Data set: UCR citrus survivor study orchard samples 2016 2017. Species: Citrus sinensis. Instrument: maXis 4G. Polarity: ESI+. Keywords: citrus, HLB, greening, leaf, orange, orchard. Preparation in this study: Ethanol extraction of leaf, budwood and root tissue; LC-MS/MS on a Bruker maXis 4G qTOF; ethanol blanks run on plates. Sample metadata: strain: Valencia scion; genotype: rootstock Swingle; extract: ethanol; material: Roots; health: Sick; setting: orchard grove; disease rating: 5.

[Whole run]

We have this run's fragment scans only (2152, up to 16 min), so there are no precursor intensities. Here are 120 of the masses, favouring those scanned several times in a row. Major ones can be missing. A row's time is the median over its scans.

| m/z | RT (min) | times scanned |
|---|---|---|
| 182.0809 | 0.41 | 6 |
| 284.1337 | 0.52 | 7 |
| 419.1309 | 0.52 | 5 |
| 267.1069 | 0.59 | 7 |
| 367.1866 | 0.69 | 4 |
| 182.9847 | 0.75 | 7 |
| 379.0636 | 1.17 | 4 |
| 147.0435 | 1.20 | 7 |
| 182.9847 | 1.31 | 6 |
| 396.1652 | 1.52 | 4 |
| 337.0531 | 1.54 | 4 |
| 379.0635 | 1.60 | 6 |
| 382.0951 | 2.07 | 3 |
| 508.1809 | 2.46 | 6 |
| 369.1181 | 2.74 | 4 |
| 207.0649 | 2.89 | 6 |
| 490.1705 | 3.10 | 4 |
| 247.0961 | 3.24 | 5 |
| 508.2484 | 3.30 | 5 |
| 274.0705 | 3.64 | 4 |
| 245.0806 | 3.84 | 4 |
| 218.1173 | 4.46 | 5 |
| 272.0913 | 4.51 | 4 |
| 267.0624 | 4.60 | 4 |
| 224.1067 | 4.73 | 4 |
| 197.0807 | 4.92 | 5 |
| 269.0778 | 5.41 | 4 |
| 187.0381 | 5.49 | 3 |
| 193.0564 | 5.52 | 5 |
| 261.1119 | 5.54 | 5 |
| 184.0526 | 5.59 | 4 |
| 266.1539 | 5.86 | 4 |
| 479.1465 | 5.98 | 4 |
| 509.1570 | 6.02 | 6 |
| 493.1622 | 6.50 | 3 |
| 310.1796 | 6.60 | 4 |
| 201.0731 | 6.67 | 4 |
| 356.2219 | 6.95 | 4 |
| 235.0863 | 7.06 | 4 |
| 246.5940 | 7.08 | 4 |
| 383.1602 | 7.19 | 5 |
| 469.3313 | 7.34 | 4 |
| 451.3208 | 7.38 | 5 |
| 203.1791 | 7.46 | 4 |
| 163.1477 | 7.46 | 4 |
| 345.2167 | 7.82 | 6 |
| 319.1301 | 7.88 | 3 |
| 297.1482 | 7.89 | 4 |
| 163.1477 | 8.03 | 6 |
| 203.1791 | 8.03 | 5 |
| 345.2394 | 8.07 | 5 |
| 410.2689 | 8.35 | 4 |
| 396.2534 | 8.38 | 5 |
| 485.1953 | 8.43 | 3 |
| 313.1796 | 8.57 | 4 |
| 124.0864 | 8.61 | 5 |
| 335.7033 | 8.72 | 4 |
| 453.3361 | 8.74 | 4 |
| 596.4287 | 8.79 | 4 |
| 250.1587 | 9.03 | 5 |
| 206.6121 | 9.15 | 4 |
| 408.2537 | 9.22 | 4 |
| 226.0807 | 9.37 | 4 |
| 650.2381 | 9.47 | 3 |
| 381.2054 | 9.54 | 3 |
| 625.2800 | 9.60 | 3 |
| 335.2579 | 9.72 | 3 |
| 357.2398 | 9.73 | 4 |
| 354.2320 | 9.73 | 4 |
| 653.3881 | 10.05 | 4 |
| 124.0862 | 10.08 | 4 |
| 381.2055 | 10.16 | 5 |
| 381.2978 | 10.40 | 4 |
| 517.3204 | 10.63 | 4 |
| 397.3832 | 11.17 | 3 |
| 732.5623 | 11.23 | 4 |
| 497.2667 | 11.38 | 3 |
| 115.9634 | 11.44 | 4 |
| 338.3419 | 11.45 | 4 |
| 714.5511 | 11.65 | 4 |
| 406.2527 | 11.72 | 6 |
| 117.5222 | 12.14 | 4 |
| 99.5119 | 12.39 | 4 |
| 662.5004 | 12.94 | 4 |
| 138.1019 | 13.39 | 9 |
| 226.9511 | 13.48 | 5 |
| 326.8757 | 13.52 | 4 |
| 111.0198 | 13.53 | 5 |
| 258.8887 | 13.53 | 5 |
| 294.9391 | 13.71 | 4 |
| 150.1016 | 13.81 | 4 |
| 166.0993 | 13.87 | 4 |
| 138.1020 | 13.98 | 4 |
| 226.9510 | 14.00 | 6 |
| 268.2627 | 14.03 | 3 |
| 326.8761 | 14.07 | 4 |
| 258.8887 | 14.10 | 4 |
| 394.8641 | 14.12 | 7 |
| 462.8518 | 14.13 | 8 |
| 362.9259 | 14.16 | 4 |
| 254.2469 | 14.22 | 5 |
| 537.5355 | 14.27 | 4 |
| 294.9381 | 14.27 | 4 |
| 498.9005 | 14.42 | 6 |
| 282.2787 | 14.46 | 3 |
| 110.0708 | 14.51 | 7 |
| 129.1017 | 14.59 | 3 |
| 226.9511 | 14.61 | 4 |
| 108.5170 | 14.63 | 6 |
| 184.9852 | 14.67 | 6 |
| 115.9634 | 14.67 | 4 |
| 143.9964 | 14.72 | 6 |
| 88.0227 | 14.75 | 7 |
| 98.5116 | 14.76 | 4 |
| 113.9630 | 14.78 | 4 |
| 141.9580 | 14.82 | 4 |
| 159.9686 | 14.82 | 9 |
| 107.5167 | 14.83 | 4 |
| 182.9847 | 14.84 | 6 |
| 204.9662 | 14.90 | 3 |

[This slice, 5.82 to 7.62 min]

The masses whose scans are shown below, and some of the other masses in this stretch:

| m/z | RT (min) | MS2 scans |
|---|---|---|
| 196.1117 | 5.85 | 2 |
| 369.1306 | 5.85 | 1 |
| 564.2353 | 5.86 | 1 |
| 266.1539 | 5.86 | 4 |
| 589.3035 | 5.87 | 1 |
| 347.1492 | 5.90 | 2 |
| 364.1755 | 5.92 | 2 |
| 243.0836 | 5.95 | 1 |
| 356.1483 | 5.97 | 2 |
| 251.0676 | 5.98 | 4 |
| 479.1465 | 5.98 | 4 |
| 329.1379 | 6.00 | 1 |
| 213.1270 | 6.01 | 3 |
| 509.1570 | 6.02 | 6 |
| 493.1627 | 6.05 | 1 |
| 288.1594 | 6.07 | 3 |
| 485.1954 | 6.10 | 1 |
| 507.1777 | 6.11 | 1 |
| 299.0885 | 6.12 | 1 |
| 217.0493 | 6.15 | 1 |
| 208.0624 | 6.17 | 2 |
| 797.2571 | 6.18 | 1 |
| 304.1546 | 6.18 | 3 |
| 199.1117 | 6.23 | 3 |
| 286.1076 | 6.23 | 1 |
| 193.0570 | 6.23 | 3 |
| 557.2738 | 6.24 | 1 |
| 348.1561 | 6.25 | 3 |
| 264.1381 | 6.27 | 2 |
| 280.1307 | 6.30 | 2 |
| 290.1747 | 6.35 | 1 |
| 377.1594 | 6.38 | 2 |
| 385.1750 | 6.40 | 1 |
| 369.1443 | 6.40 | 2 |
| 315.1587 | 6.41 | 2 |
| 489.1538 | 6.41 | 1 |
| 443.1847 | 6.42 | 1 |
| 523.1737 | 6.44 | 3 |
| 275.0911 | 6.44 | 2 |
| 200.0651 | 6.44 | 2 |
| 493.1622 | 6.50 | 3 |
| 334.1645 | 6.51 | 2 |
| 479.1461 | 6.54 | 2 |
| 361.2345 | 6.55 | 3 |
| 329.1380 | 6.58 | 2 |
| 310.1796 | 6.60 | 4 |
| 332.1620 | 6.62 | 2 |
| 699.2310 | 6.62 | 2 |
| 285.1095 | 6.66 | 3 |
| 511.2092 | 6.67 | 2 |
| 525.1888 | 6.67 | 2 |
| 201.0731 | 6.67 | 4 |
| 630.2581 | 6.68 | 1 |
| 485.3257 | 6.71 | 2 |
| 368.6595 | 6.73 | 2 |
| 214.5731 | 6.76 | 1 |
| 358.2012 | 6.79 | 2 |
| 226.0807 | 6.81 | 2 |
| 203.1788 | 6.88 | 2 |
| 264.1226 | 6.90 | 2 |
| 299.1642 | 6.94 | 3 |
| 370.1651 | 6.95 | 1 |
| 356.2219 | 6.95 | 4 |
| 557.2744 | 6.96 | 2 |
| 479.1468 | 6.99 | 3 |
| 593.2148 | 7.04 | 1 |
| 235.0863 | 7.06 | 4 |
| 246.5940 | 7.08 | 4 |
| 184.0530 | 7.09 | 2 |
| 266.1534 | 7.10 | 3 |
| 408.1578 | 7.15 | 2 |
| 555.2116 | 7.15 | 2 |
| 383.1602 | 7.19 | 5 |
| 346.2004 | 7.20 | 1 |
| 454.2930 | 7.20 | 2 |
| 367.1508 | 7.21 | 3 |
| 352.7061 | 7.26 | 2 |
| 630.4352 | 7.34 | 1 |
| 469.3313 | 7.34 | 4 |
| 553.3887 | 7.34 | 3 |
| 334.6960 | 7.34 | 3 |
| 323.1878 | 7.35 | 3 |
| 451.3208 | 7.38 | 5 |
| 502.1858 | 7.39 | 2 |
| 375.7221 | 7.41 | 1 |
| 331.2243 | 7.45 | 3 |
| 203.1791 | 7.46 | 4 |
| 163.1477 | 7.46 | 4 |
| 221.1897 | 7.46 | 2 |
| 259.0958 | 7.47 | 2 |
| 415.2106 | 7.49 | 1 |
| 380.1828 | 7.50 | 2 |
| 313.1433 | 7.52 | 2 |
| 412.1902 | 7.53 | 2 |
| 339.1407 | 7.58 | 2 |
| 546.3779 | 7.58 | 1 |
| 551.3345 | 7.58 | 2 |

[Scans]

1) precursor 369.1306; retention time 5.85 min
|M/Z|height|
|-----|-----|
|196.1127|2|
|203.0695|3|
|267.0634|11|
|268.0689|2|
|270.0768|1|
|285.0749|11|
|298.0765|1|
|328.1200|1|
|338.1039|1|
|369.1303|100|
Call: C19H22NaO6+; most likely C19H22O6 as [M+Na]+. No structure assigned.
Peak assignments:
  203.0695 C12H11O3+
  369.1303 C19H22NaO6+ (precursor)

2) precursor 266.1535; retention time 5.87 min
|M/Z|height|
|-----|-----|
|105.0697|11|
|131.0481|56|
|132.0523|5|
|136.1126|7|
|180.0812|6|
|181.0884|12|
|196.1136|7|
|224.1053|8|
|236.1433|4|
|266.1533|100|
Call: [M+H]+ of C18H19NO; best candidate, uncertain: N-methyl-3-phenyl-N-(2-phenylethyl)prop-2-enamide, CN(CCc1ccccc1)C(=O)C=Cc1ccccc1.
Possible structures for C18H19NO [M+H]+ (probability):
  N-methyl-3-phenyl-N-(2-phenylethyl)prop-2-enamide, CN(CCc1ccccc1)C(=O)C=Cc1ccccc1 (0.64)
  other (0.36)
Peak assignments:
  105.0697 C8H9+
  131.0481 C9H7O+
  136.1126 C9H14N+
  180.0812 C13H10N+ loss of C5H10O
  224.1053 C15H14NO+ loss of C3H6
  236.1433 C17H18N+ loss of CH2O
  266.1533 C18H20NO+ (precursor)

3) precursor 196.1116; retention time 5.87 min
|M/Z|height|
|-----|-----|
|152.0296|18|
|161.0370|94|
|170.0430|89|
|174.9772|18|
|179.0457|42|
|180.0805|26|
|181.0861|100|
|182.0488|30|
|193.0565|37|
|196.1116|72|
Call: Best ion formula, uncertain: C14H14N+. Some main peaks are unassigned, so the spectrum may be mixed.

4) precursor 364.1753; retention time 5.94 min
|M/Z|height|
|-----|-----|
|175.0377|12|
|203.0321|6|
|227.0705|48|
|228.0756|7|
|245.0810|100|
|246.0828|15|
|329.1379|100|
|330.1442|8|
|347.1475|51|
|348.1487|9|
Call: Appears at about the same time as scan 1, and together they fit one molecule, C19H22O6, as [M+Na]+ there and [M+NH4]+ here. Tentatively CC(C)CC(=O)OC1C(O)c2c(ccc3ccc(=O)oc23)OC1(C)C or a related isomer (C19H22O6, [M+NH4]+).
Possible structures for C19H22O6 [M+NH4]+ (probability):
  CC(C)CC(=O)OC1C(O)c2c(ccc3ccc(=O)oc23)OC1(C)C (0.34)
  CC(C)CC(=O)OC1c2c(ccc3ccc(=O)oc23)OC(C)(C)C1O (0.08)
  CCC(C)C(=O)OC1C(O)c2c(ccc3ccc(=O)oc23)OC1(C)C (0.06)
  CCC(C)C(=O)OC1c2c(ccc3ccc(=O)oc23)OC(C)(C)C1O (0.03)
  other (0.49)
Peak assignments:
  175.0377 C10H7O3+
  203.0321 C11H7O4+
  245.0810 C14H13O4+
  329.1379 C19H21O5+ loss of H2O + NH3
  347.1475 C19H23O6+ loss of NH3

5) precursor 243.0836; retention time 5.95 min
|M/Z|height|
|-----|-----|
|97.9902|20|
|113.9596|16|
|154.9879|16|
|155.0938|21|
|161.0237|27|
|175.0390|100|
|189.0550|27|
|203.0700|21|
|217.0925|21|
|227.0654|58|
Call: No annotation.

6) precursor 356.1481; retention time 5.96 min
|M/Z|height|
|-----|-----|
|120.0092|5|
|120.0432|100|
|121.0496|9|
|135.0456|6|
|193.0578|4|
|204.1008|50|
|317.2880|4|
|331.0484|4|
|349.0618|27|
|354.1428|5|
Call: C20H22NO5+; most likely C20H21NO5 as [M+H]+. No structure assigned. A better scan would help confirm this.
Possible structures for C20H21NO5 [M+H]+ (probability):
  Buntanine, COc1c(O)ccc2c(=O)c3c(O)c(CC=C(C)C)c(O)cc3n(C)c12 (0.14)
  COc1c(O)ccc2c(=O)c3c(O)cc(O)c(CC=C(C)C)c3n(C)c12 (0.04)
  other (0.82)
Peak assignments:
  120.0432 C7H6NO+
  121.0496 C4H9O4+
  204.1008 C12H14NO2+

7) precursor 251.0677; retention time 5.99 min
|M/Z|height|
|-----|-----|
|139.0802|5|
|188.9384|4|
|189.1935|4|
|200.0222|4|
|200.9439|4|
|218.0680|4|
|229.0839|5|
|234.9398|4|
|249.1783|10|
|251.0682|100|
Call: Composition C14H12NaO3+; not identified further. Another ion of the same compound would help confirm this.

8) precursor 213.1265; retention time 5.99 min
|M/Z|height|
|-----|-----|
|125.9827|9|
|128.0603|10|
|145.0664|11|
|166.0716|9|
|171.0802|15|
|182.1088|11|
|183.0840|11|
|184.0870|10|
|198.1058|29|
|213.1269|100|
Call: Composition C15H17O+; not identified further. A better scan would help confirm this.

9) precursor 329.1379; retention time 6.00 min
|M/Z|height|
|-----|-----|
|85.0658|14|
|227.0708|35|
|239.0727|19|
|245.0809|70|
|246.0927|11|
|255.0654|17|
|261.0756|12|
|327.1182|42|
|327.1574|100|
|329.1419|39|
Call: Best ion formula, uncertain: C19H21O5+.

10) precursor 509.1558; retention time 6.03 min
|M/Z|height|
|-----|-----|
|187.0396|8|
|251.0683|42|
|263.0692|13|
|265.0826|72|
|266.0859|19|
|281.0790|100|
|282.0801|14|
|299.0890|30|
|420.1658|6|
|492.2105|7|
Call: Reads as metal adduct ion.

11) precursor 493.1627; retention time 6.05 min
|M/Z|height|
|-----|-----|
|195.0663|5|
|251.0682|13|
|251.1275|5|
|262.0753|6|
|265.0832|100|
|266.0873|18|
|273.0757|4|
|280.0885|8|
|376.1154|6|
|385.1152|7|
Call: C29H26NaO6+; most likely C29H26O6 as [M+Na]+. No structure assigned. A better scan would help confirm this.
Peak assignments:
  195.0663 C10H11O4+
  251.1275 C14H19O4+
  273.0757 C15H13O5+

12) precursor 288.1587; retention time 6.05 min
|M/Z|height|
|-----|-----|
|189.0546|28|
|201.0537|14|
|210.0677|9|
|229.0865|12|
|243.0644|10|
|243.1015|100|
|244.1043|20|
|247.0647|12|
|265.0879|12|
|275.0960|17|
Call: Best ion formula, uncertain: C17H22NO3+.
Peak assignments:
  189.0546 C11H9O3+ loss of C6H13N
  201.0537 C12H9O3+ loss of C5H13N
  229.0865 C14H13O3+ loss of C3H9N
  243.1015 C15H15O3+ loss of C2H7N

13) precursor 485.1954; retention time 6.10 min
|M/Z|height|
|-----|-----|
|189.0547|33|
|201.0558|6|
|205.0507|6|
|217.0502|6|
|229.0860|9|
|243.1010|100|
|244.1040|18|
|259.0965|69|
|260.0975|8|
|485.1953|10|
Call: Best ion formula, uncertain: C30H29O6+. A better scan would help confirm this.
Peak assignments:
  189.0547 C11H9O3+
  201.0558 C12H9O3+
  205.0507 C11H9O4+
  217.0502 C12H9O4+
  229.0860 C14H13O3+
  243.1010 C15H15O3+
  259.0965 C15H15O4+
  485.1953 C30H29O6+ (precursor)

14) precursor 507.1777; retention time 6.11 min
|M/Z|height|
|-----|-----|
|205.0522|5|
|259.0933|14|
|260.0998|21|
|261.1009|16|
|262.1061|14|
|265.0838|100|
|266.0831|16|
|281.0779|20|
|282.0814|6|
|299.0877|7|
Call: Best ion formula, uncertain: C30H28NaO6+.
Peak assignments:
  259.0933 C13H16NaO4+
  299.0877 C15H16NaO5+

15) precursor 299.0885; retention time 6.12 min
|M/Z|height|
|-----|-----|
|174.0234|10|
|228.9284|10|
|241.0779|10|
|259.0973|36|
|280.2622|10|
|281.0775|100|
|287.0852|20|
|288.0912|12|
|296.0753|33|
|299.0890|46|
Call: Best ion formula, uncertain: C15H16NaO5+.
Possible structures for C15H16O5 [M+Na]+ (probability):
  Lactucin, C=C1C(=O)OC2C3C(CO)=CC(=O)C3=C(C)CC(O)C12 (0.34)
  other (0.66)
Peak assignments:
  259.0973 C15H15O4+ loss of HNaO
  281.0775 C15H14NaO4+ loss of H2O
  299.0890 C15H16NaO5+ (precursor)

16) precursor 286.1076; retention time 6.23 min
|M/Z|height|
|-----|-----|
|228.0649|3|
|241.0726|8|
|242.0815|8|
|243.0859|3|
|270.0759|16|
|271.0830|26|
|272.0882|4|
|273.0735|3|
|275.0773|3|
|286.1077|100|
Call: C16H16NO4+; most likely C16H15NO4 as [M+H]+. No structure assigned.
Peak assignments:
  228.0649 C13H10NO3+ loss of C3H6O
  242.0815 C14H12NO3+ loss of C2H4O
  270.0759 C15H12NO4+ loss of CH4
  286.1077 C16H16NO4+ (precursor)

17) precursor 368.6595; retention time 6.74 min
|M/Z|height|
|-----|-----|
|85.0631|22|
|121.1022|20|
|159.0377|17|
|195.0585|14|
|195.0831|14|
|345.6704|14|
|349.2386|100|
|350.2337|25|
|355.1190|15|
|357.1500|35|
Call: Small ions: 121.1022 C9H13+.

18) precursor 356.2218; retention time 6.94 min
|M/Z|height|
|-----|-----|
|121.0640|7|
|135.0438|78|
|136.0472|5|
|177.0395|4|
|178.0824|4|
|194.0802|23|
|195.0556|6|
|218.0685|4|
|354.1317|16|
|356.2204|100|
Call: Composition C22H30NO3+; not identified further.
Peak assignments:
  121.0640 C8H9O+
  135.0438 C8H7O2+
  194.0802 C10H12NO3+
  356.2204 C22H30NO3+ (precursor)

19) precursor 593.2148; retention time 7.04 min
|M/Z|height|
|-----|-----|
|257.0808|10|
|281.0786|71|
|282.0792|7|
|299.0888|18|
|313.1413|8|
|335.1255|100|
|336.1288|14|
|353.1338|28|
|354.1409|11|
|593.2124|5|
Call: C34H34NaO8+; most likely C34H34O8 as [M+Na]+. No structure assigned. Class: Coumarins and derivatives.
Peak assignments:
  257.0808 C15H13O4+
  353.1338 C19H22NaO5+
  593.2124 C34H34NaO8+ (precursor)

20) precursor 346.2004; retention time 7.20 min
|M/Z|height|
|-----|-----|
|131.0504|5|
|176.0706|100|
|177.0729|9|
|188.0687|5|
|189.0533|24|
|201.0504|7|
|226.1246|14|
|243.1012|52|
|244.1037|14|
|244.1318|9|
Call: Composition C20H28NO4+; not identified further.
Peak assignments:
  176.0706 C10H10NO2+
  188.0687 C11H10NO2+
  189.0533 C11H9O3+
  243.1012 C15H15O3+
  244.1318 C15H18NO2+

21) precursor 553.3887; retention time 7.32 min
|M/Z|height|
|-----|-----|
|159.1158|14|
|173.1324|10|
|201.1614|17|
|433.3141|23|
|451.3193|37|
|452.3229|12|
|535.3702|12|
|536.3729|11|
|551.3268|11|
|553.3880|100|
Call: Best ion formula, uncertain: C35H53O5+.
Peak assignments:
  159.1158 C12H15+
  173.1324 C13H17+
  201.1614 C15H21+
  451.3193 C30H43O3+
  553.3880 C35H53O5+ (precursor)

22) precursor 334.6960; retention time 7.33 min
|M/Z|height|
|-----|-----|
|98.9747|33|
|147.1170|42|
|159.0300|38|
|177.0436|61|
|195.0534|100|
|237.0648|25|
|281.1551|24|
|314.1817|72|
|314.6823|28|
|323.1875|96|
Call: Not annotated.

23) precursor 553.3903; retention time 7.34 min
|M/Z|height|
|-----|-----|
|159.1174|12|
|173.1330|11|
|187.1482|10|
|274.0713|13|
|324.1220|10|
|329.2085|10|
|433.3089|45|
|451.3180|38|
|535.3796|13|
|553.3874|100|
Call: Best ion formula, uncertain: C35H53O5+. A better scan would help confirm this.
Peak assignments:
  159.1174 C12H15+
  173.1330 C13H17+
  187.1482 C14H19+
  329.2085 C21H29O3+
  433.3089 C30H41O2+
  451.3180 C30H43O3+
  535.3796 C35H51O4+ loss of H2O
  553.3874 C35H53O5+ (precursor)

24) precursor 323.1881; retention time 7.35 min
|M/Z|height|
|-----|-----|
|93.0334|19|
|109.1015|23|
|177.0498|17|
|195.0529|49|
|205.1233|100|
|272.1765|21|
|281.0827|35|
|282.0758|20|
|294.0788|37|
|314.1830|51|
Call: Small ions: 109.1015 C8H13+.

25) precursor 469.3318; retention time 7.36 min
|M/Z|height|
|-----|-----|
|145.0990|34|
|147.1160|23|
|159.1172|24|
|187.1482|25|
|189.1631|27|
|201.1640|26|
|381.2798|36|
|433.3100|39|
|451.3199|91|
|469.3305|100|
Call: Tentatively 11-Anhydro-16-oxoalisol A, CC(CC(O)C(O)C(C)(C)O)C1=C2C=CC3C4(C)CCC(=O)C(C)(C)C4CCC3(C)C2(C)CC1=O or a related isomer (C30H46O5, [M+H-H2O]+).
Possible structures for C30H46O5 [M+H-H2O]+ (probability):
  11-Anhydro-16-oxoalisol A, CC(CC(O)C(O)C(C)(C)O)C1=C2C=CC3C4(C)CCC(=O)C(C)(C)C4CCC3(C)C2(C)CC1=O (0.40)
  other (0.60)
Peak assignments:
  147.1160 C11H15+
  159.1172 C12H15+
  187.1482 C14H19+
  189.1631 C14H21+
  201.1640 C15H21+
  381.2798 C26H37O2+ loss of C4H8O2
  433.3100 C30H41O2+ loss of 2 H2O
  451.3199 C30H43O3+ loss of H2O
  469.3305 C30H45O4+ (precursor)

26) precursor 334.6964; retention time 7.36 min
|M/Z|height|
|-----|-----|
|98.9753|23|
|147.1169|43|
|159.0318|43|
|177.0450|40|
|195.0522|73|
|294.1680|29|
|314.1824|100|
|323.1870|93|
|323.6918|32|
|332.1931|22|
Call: Unknown.

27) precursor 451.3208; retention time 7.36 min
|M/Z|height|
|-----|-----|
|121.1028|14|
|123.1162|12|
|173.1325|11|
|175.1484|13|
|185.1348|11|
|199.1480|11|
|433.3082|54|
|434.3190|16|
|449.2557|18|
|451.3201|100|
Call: Best ion formula, uncertain: C30H43O3+.

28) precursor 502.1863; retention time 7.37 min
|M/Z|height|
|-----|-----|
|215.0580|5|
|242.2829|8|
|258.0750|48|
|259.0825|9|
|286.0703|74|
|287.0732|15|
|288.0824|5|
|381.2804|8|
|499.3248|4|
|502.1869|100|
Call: Tentative formulas, best first: C24H33NNaO7S+ 0.16; C21H32N3O9S+ 0.13.

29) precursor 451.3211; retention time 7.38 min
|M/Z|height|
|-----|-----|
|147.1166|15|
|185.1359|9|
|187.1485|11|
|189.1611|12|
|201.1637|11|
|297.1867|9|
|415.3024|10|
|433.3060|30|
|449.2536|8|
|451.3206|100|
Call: Best ion formula, uncertain: C30H43O3+.

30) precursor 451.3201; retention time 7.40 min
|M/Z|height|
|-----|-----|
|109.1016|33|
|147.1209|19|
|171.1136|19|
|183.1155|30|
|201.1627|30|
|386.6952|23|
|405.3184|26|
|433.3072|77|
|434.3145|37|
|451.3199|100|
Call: Best ion formula, uncertain: C30H43O3+.

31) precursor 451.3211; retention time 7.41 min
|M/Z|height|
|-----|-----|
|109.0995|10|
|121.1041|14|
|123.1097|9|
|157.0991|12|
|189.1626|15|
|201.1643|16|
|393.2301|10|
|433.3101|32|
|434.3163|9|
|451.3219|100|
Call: Best ion formula, uncertain: C30H43O3+.

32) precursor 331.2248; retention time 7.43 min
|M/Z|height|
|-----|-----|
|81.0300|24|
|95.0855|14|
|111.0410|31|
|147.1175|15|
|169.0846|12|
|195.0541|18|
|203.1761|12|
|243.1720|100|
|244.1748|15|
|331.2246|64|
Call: Best ion formula, uncertain: C19H32NaO3+. Class: Prenol lipids. A better scan would help confirm this.
Possible structures for C19H32O3 [M+Na]+ (probability):
  CC1=CC2C(CC1OC(=O)C(C)C)C(C)CCC2C(C)(C)O (0.14)
  other (0.86)
Peak assignments:
  81.0300 C3H6NaO+
  95.0855 C7H11+
  111.0410 C4H8NaO2+
  147.1175 C11H15+
  169.0846 C9H13O3+
  331.2246 C19H32NaO3+ (precursor)

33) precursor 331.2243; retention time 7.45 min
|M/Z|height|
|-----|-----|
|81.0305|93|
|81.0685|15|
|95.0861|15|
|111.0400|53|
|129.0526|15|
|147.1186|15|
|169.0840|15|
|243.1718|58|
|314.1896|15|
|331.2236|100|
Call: Best ion formula, uncertain: C19H32NaO3+. Class: Prenol lipids.
Possible structures for C19H32O3 [M+Na]+ (probability):
  CC1=CC2C(CC1OC(=O)C(C)C)C(C)CCC2C(C)(C)O (0.22)
  other (0.78)
Peak assignments:
  81.0305 C3H6NaO+
  95.0861 C7H11+
  111.0400 C4H8NaO2+
  129.0526 C4H10NaO3+
  331.2236 C19H32NaO3+ (precursor)

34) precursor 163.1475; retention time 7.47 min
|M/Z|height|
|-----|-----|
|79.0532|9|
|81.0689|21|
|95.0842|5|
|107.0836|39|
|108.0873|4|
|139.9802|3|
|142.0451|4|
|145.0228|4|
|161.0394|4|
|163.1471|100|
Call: Composition C12H19+; not identified further. A better scan would help confirm this.

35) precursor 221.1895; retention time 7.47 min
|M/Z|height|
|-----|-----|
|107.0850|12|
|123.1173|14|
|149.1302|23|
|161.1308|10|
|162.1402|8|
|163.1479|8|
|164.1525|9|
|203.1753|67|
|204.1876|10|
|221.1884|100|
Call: Composition C15H25O+; not identified further.

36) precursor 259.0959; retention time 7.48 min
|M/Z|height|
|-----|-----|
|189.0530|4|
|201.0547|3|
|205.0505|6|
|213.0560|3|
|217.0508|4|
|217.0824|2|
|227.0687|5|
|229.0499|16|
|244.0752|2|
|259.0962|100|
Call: C15H15O4+; most likely C15H14O4 as [M+H]+. No structure assigned.
Possible structures for C15H14O4 [M+H]+ (probability):
  Xanthoxyletin, COc1c2c(cc3oc(=O)ccc13)OC(C)(C)C=C2 (0.24)
  5-Methoxyseselin, COc1cc2c(c3oc(=O)ccc13)C=CC(C)(C)O2 (0.07)
  other (0.69)
Peak assignments:
  189.0530 C11H9O3+ loss of C4H6O
  201.0547 C12H9O3+ loss of C3H6O
  205.0505 C11H9O4+ loss of C4H6
  217.0508 C12H9O4+ loss of C3H6
  227.0687 C14H11O3+ loss of CH4O
  229.0499 C13H9O4+ loss of C2H6
  259.0962 C15H15O4+ (precursor)

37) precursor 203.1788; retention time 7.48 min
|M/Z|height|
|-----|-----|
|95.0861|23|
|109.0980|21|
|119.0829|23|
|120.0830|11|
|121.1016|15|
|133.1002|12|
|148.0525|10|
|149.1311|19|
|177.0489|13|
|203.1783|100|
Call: Composition C15H23+; not identified further.

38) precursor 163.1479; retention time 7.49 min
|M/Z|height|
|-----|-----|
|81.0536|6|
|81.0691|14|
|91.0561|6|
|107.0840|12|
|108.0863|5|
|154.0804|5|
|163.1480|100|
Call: Composition C12H19+; not identified further. A better scan would help confirm this.
Peak assignments:
  81.0691 C6H9+ loss of C6H10
  107.0840 C8H11+ loss of C4H8
  163.1480 C12H19+ (precursor)

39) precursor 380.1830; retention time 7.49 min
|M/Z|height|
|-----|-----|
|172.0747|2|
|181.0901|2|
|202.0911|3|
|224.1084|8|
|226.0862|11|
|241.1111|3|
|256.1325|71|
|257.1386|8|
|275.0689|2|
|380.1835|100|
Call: C21H27NNaO4+; most likely C21H27NO4 as [M+Na]+. No structure assigned. Class: Quinolines and derivatives.
Peak assignments:
  226.0862 C14H12NO2+
  256.1325 C16H18NO2+
  380.1835 C21H27NNaO4+ (precursor)

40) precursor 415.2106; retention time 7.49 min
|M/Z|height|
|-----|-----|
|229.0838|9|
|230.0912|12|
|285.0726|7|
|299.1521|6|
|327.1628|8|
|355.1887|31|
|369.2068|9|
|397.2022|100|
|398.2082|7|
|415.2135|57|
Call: Composition C24H31O6+; not identified further.
Peak assignments:
  229.0838 C14H13O3+
  285.0726 C16H13O5+
  355.1887 C22H27O4+ loss of C2H4O2
  369.2068 C23H29O4+ loss of CH2O2
  397.2022 C24H29O5+ loss of H2O
  415.2135 C24H31O6+ (precursor)

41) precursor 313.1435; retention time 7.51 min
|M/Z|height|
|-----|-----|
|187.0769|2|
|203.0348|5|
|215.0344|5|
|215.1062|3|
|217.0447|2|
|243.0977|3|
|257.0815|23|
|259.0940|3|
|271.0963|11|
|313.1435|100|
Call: C19H21O4+; most likely C19H20O4 as [M+H]+. No structure assigned.
Peak assignments:
  203.0348 C11H7O4+
  215.0344 C12H7O4+ loss of C7H14
  215.1062 C14H15O2+ loss of C5H6O2
  257.0815 C15H13O4+ loss of C4H8
  259.0940 C15H15O4+ loss of C4H6
  271.0963 C16H15O4+ loss of C3H6
  313.1435 C19H21O4+ (precursor)

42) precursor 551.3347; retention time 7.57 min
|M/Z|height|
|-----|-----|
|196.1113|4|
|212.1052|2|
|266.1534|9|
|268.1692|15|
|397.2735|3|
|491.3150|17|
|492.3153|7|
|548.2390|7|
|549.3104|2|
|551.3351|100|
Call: C32H48NaO6+; most likely C32H48O6 as [M+Na]+. No structure assigned.

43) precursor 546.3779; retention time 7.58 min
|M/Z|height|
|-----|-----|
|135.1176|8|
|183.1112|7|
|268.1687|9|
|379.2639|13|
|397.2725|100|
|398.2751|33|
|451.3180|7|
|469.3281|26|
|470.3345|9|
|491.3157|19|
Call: Comes out with scan 42, and together they fit one molecule, C32H48O6, as [M+Na]+ there and [M+NH4]+ here. The ion is then C32H52NO6+.
Peak assignments:
  135.1176 C10H15+
  268.1687 C18H22NO+
  397.2725 C26H37O3+
  451.3180 C30H43O3+
  469.3281 C30H45O4+ loss of C2H7NO2

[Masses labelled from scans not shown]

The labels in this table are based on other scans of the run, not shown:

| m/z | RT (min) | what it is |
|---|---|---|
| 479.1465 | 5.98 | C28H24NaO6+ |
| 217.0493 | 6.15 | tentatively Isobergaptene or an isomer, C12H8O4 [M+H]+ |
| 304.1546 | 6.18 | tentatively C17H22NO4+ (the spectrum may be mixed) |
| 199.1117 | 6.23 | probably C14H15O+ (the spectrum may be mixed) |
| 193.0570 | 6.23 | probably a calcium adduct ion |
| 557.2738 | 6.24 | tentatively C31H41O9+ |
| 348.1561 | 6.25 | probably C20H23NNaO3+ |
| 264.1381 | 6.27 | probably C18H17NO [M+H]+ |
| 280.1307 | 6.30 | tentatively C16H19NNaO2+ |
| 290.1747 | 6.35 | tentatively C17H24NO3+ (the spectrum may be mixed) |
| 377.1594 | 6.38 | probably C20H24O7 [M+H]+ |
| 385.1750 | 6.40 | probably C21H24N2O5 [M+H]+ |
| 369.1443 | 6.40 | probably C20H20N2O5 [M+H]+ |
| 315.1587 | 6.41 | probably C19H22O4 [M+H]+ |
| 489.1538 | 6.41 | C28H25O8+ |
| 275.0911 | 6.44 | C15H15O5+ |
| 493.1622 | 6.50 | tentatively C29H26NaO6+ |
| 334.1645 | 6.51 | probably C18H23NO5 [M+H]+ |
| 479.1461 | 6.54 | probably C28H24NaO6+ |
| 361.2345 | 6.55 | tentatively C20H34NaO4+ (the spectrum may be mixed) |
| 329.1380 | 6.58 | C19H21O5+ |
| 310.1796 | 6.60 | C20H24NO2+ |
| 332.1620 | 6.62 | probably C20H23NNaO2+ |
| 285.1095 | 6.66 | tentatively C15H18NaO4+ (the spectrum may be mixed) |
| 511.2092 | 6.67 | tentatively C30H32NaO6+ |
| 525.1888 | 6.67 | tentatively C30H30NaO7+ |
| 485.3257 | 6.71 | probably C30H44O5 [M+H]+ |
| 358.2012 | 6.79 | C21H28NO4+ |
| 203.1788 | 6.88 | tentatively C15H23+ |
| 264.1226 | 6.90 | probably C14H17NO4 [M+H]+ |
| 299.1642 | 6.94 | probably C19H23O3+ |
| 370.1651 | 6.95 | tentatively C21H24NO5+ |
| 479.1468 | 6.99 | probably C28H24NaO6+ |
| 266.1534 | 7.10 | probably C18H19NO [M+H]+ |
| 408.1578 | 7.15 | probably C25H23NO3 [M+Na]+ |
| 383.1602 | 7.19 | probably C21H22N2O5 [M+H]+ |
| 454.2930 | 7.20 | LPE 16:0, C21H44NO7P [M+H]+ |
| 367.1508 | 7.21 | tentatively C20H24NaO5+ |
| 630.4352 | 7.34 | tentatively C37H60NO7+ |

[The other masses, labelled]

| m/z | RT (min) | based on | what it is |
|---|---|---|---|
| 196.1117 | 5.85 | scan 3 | tentatively C14H14N+ (the spectrum may be mixed) |
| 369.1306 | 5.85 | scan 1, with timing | probably [M+Na]+ of the molecule that gives 364.1755 (C19H22O6) |
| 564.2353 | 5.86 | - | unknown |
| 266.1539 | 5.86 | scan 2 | tentatively N-methyl-3-phenyl-N-(2-phenylethyl)prop-2-enamide, C18H19NO [M+H]+ |
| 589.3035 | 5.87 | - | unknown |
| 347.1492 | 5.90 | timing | probably [M+H]+ of the molecule that gives 364.1755 (C19H22O6) |
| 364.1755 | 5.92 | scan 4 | tentatively CC(C)CC(=O)OC1C(O)c2c(ccc3ccc(=O)oc23)OC1(C)C or an isomer, C19H22O6 [M+NH4]+ |
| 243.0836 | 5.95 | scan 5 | unknown |
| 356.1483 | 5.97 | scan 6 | probably C20H21NO5 [M+H]+ |
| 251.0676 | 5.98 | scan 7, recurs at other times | probably C14H12NaO3+ (perhaps background, or a peak's tail) |
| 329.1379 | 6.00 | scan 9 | tentatively C19H21O5+ |
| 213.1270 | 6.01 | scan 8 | probably C15H17O+ |
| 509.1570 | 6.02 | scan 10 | probably a metal adduct ion |
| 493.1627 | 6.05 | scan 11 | probably C29H26O6 [M+Na]+ |
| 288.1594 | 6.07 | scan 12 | tentatively C17H22NO3+ |
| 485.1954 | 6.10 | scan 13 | tentatively C30H29O6+ |
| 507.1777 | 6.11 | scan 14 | tentatively C30H28NaO6+ |
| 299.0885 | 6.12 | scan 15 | tentatively C15H16NaO5+ |
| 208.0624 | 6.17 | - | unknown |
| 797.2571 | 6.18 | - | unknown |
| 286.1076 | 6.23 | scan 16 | probably C16H15NO4 [M+H]+ |
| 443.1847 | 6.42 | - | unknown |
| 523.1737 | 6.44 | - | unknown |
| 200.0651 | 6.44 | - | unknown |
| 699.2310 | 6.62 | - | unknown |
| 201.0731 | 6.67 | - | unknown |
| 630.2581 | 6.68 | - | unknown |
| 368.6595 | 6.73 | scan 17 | unknown |
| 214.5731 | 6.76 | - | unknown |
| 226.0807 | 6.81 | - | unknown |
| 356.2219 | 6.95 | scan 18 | C22H30NO3+ |
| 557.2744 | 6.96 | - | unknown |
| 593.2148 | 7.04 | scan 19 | probably C34H34O8 [M+Na]+ |
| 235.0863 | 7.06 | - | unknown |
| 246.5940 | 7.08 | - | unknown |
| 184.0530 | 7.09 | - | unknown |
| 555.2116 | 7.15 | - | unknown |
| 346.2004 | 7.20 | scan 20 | C20H28NO4+ |
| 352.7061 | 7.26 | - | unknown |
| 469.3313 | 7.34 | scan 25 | tentatively 11-Anhydro-16-oxoalisol A or an isomer, C30H46O5 [M+H-H2O]+ |
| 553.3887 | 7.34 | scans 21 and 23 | tentatively C35H53O5+ |
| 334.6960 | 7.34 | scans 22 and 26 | unknown |
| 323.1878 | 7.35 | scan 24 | unknown |
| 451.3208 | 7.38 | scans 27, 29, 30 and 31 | tentatively C30H43O3+ |
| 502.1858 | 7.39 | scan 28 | unknown |
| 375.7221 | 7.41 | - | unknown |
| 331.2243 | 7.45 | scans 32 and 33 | tentatively C19H32NaO3+ |
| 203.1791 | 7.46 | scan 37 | probably C15H23+ |
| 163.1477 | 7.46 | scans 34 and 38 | probably C12H19+ |
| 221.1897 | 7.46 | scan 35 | probably C15H25O+ |
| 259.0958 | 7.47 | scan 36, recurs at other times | probably C15H14O4 [M+H]+ (perhaps background, or a peak's tail) |
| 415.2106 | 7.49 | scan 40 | C24H31O6+ |
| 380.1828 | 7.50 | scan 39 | probably C21H27NO4 [M+Na]+ |
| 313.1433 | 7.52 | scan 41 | probably C19H20O4 [M+H]+ |
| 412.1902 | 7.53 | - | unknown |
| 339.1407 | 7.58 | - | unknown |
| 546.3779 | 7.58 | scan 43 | probably C32H48O6 [M+NH4]+ |
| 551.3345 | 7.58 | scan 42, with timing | probably [M+Na]+ of the molecule that gives 546.3779 (C32H48O6) |

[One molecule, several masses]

- At 5.92 min, 3 masses probably come from one molecule, tentatively CC(C)CC(=O)OC1C(O)c2c(ccc3ccc(=O)oc23)OC1(C)C or an isomer (C19H22O6): 364.1755 [M+NH4]+, 347.1492 [M+H]+ and 369.1306 [M+Na]+.
- At 7.58 min, 2 masses probably come from one molecule, C32H48O6: 546.3779 [M+NH4]+ and 551.3345 [M+Na]+.